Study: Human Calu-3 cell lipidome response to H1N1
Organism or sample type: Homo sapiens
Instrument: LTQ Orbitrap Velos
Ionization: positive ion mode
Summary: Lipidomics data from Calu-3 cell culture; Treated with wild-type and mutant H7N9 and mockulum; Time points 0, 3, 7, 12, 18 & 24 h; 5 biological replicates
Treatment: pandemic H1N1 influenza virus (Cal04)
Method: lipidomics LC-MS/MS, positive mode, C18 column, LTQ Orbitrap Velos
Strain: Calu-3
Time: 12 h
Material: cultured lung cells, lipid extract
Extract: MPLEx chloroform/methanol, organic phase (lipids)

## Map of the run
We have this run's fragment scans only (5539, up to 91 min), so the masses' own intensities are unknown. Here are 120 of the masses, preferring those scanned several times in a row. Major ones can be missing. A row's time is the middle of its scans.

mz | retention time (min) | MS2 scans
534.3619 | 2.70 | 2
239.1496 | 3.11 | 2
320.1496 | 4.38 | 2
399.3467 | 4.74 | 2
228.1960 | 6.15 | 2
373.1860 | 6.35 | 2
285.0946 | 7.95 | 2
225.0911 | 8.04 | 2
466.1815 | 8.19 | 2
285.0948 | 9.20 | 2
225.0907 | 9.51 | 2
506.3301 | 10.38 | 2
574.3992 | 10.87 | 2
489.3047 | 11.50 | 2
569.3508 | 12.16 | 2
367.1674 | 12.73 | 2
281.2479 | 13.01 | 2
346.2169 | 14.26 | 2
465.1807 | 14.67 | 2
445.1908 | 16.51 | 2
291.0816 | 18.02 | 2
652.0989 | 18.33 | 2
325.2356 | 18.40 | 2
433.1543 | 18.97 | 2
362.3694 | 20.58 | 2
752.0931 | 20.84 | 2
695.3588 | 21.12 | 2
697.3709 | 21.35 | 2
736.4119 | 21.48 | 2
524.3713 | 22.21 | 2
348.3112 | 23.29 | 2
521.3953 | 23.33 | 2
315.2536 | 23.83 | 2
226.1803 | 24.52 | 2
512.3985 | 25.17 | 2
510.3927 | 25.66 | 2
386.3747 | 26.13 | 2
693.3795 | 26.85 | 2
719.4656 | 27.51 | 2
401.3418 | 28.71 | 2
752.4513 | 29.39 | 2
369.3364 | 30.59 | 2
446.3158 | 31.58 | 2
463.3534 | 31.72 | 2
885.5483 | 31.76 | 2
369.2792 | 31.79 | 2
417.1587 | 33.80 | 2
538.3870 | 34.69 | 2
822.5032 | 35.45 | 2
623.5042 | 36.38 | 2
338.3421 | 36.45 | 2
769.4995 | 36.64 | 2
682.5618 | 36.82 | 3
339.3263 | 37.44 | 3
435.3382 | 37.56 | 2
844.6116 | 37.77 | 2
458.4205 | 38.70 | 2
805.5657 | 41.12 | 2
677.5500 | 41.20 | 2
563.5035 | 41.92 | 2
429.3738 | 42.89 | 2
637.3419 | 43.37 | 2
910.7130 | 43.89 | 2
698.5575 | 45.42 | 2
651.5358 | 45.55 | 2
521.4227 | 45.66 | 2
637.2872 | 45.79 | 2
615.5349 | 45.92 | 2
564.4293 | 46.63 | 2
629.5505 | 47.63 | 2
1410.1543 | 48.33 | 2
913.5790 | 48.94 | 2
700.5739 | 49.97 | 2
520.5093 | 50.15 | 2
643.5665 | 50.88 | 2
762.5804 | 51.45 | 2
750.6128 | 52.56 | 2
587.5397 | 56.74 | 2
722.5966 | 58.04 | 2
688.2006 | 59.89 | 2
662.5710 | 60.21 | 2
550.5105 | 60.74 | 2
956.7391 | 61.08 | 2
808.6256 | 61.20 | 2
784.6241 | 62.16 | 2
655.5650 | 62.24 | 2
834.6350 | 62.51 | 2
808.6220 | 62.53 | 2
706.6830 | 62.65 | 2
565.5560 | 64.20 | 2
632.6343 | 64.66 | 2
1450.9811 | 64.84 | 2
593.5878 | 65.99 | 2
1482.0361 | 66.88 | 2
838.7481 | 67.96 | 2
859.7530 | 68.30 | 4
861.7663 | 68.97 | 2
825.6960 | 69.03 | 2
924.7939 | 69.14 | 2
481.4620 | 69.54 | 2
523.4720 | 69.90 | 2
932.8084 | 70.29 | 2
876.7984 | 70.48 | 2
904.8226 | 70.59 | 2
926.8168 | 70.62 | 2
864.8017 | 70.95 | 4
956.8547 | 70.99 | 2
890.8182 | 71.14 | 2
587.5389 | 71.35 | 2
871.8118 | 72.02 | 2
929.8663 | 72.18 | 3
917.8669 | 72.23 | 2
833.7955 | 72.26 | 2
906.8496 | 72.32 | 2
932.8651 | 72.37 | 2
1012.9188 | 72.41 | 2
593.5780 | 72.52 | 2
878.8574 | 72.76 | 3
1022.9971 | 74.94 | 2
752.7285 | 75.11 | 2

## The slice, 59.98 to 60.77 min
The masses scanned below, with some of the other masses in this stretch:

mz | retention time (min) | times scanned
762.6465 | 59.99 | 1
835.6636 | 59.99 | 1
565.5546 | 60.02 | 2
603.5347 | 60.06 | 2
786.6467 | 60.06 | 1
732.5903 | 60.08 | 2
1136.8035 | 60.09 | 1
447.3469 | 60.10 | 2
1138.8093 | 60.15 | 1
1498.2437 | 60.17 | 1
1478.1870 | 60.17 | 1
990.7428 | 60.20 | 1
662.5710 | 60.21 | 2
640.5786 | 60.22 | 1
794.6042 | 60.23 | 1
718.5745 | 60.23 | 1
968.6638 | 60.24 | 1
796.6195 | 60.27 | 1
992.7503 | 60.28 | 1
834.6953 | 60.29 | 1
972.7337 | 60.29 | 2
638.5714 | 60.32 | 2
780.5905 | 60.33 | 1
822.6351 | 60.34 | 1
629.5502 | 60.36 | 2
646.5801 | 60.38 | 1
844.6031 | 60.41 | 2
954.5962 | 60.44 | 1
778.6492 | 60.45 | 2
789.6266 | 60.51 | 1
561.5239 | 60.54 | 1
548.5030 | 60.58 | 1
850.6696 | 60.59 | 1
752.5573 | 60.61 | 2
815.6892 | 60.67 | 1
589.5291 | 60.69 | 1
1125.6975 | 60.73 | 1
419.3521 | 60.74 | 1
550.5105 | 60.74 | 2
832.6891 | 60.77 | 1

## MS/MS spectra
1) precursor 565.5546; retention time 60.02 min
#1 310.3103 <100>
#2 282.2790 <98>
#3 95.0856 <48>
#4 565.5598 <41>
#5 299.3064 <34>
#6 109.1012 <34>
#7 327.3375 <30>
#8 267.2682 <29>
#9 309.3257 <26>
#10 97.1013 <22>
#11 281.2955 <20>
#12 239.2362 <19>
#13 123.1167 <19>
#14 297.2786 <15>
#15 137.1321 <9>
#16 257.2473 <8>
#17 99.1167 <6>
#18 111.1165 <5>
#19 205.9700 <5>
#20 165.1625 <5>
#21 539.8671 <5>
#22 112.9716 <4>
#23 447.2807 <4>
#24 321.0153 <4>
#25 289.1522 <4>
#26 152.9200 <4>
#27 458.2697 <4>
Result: Small ions: 137.1321 C10H17+, 123.1167 C9H15+, 109.1012 C8H13+, 99.1167 C7H15+, 97.1013 C7H13+, 95.0856 C7H11+.

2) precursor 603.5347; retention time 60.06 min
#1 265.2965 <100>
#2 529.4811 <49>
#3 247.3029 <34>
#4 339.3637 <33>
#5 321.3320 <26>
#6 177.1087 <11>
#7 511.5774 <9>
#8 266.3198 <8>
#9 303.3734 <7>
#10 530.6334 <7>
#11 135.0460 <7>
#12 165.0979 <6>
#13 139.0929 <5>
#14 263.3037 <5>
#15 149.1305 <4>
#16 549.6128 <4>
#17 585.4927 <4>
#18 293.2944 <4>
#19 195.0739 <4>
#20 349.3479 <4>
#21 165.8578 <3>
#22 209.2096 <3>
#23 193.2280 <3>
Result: Tentative composition C39H71O4+.

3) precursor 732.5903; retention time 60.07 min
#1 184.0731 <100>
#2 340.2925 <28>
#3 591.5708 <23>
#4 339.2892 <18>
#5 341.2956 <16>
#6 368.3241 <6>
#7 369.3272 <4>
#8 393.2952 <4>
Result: Tentative composition C41H83NO7P+. (p = 0.81). Likely class: Glycerophospholipids.
Fragment ions: 591.5708 C39H75O3+ | 339.2892 C21H39O3+ | 184.0731 C5H15NO4P+

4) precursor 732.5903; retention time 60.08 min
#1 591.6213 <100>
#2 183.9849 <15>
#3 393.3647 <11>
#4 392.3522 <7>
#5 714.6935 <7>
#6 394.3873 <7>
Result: Tentative composition C41H83NO7P+. This scan alone may not settle the call.

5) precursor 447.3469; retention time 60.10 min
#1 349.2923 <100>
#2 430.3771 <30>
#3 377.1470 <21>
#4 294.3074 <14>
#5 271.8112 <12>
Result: Tentative composition C28H47O4+.

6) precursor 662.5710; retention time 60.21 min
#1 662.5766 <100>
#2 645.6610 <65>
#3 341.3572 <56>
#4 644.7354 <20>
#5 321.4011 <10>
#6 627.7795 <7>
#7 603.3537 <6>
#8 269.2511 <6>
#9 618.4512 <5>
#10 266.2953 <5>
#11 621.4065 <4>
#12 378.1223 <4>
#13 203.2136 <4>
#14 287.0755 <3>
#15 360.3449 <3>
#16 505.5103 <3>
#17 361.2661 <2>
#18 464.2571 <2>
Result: Tentative composition C41H76NO5+. Another ion of the same compound would help confirm this. Much of the strong signal is not assigned to this ion.

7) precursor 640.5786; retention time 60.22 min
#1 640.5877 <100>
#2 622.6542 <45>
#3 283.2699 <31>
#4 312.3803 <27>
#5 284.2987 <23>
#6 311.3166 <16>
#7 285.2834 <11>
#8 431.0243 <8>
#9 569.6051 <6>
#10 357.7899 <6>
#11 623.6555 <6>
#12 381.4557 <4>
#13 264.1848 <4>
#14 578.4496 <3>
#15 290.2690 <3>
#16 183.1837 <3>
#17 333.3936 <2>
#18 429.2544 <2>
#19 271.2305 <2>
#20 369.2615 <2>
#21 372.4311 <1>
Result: Tentative composition C39H76NO5+. What was isolated is the M+2 isotope of that ion.

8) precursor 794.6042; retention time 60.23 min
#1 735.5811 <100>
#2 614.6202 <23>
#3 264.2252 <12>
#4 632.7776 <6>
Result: Ion formula C44H86NNaO7P+; adduct and structure open. This scan alone may not settle the call. Much of the strong signal is not assigned to this ion.

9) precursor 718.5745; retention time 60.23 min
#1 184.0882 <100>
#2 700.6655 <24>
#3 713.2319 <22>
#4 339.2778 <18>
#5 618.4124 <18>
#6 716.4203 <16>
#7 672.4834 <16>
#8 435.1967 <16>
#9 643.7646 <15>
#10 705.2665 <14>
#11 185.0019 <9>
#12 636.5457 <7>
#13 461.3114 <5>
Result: Tentative composition C40H81NO7P+. This scan alone may not settle the call.

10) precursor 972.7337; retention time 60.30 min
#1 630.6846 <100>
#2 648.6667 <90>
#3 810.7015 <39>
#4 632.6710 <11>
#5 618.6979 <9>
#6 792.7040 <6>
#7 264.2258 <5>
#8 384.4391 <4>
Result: Ion formula C54H102NO13+; adduct and structure open. (p = 0.98). Likely class: Sphingolipids. This scan alone may not settle the call.
Fragment ions: 810.7015 C52H92NO5+ | 648.6667 C43H86NO2+ | 632.6710 C43H86NO+

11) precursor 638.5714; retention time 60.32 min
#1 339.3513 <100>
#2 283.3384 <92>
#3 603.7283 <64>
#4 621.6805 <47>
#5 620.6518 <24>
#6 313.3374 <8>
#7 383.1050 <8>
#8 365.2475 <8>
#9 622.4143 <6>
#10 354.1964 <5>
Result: Ion formula C39H76NO5+; adduct and structure open. This scan alone may not settle the call.

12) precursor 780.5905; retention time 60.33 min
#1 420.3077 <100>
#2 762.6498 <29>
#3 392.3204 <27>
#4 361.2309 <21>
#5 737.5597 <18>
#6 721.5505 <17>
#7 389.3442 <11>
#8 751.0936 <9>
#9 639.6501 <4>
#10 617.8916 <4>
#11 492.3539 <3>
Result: Tentative composition C45H83NO7P+.

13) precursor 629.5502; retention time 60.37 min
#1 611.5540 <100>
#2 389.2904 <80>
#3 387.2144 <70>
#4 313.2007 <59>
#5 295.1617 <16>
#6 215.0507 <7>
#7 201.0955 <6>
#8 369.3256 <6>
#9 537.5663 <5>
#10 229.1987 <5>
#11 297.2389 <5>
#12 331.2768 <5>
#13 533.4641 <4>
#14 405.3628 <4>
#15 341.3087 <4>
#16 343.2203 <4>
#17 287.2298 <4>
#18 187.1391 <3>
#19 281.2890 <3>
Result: Ion formula C41H73O4+; adduct and structure open. This scan alone may not settle the call. Much of the strong signal is not assigned to this ion.

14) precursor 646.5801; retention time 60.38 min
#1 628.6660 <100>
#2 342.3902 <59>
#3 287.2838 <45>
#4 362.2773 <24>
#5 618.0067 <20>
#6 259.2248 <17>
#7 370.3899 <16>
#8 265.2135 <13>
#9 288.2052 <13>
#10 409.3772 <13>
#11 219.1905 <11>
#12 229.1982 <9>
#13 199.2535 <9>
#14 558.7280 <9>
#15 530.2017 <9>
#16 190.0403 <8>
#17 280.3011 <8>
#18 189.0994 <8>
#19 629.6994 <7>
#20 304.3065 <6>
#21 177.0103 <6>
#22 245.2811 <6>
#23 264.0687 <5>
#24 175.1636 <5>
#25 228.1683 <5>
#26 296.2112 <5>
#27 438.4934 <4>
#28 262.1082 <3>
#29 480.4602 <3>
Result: Tentative composition C41H76NO4+. This scan alone may not settle the call.

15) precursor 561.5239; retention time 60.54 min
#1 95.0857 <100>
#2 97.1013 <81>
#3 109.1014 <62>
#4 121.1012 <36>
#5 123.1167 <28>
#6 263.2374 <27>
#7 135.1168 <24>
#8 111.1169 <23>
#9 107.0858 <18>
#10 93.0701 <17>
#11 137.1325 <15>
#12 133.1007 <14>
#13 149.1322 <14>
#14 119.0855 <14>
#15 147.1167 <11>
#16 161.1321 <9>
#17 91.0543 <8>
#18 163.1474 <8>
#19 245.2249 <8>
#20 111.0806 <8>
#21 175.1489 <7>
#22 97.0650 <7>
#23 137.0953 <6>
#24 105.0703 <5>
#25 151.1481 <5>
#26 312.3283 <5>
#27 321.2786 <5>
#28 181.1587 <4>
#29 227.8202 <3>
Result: Tentative composition C37H69O3+. Another ion of the same compound would help confirm this. (p = 0.59).
Fragment ions: 321.2786 C21H37O2+ | 263.2374 C18H31O+ | 175.1489 C13H19+ | 163.1474 C12H19+ | 161.1321 C12H17+ | 151.1481 C11H19+ | 149.1322 C11H17+ | 147.1167 C11H15+ | 137.1325 C10H17+ | 137.0953 C9H13O+ | 135.1168 C10H15+ | 133.1007 C10H13+ | 123.1167 C9H15+ | 121.1012 C9H13+ | 119.0855 C9H11+ | 111.1169 C8H15+ | 111.0806 C7H11O+ | 109.1014 C8H13+ | 107.0858 C8H11+ | 105.0703 C8H9+ | 97.1013 C7H13+ | 97.0650 C6H9O+ | 95.0857 C7H11+ | 93.0701 C7H9+ | 91.0543 C7H7+

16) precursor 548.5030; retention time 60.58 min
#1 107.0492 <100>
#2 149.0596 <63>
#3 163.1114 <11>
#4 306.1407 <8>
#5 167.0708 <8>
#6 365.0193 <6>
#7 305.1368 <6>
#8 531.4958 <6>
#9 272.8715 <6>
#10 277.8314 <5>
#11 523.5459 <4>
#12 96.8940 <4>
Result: [M+NH4]+ of C35H62O3; probably Irganox 1076, CCCCCCCCCCCCCCCCCCOC(=O)CCc1cc(C(C)(C)C)c(O)c(C(C)(C)C)c1 or a near isomer. (p = 0.79). Likely class: Fatty Acyls.
Fragment ions: 167.0708 C9H11O3+ | 163.1114 C11H15O+ | 149.0596 C9H9O2+ | 107.0492 C7H7O+

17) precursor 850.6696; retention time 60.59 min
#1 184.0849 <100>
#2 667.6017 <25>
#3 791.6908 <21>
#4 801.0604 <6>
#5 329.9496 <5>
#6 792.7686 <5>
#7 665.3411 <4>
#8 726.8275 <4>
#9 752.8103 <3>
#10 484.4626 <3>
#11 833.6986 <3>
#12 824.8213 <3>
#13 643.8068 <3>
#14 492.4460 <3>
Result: Tentative composition C50H93NO7P+. This scan alone may not settle the call.

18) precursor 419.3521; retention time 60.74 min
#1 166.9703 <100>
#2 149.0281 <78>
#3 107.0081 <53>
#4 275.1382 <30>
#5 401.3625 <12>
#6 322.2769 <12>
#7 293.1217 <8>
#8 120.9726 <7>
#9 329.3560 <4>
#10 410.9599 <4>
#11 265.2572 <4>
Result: Ion formula C27H47O3+; adduct and structure open. This scan alone may not settle the call. Much of the strong signal is not assigned to this ion.

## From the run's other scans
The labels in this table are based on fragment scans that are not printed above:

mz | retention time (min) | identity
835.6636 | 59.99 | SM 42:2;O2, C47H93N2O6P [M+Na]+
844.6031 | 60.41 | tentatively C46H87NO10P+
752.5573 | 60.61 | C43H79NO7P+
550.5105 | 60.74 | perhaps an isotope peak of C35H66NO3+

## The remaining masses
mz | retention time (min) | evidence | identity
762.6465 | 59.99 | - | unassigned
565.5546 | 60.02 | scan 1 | unassigned
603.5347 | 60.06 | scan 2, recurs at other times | tentatively C39H71O4+ (perhaps background, or a peak's tail)
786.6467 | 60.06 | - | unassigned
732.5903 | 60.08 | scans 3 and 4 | tentatively C41H83NO7P+
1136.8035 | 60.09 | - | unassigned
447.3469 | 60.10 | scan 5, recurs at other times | tentatively C28H47O4+ (perhaps background, or a peak's tail)
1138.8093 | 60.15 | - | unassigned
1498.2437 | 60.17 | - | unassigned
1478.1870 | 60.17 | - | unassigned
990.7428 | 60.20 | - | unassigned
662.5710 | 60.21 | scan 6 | tentatively C41H76NO5+ (the spectrum may be mixed)
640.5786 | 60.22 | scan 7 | perhaps an isotope peak of C39H76NO5+
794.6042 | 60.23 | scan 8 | probably C44H86NNaO7P+ (the spectrum may be mixed)
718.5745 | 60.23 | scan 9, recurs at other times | tentatively C40H81NO7P+ (perhaps background, or a peak's tail)
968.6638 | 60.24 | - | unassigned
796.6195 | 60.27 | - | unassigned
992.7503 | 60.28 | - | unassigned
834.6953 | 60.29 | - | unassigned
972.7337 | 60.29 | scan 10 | probably C54H102NO13+
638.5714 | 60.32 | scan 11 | probably C39H76NO5+
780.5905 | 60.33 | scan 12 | tentatively C45H83NO7P+
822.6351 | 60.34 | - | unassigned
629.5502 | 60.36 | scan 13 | probably C41H73O4+ (the spectrum may be mixed)
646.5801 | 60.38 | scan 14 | tentatively C41H76NO4+
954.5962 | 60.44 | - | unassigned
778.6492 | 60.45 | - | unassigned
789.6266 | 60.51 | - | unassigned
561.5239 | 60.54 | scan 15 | tentatively C37H69O3+
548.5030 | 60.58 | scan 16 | likely Irganox 1076 or an isomer, C35H62O3 [M+NH4]+, usually a lab contaminant
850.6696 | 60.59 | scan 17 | tentatively C50H93NO7P+
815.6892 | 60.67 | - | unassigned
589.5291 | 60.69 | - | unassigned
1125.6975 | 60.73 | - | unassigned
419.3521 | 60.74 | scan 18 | probably C27H47O3+ (the spectrum may be mixed)
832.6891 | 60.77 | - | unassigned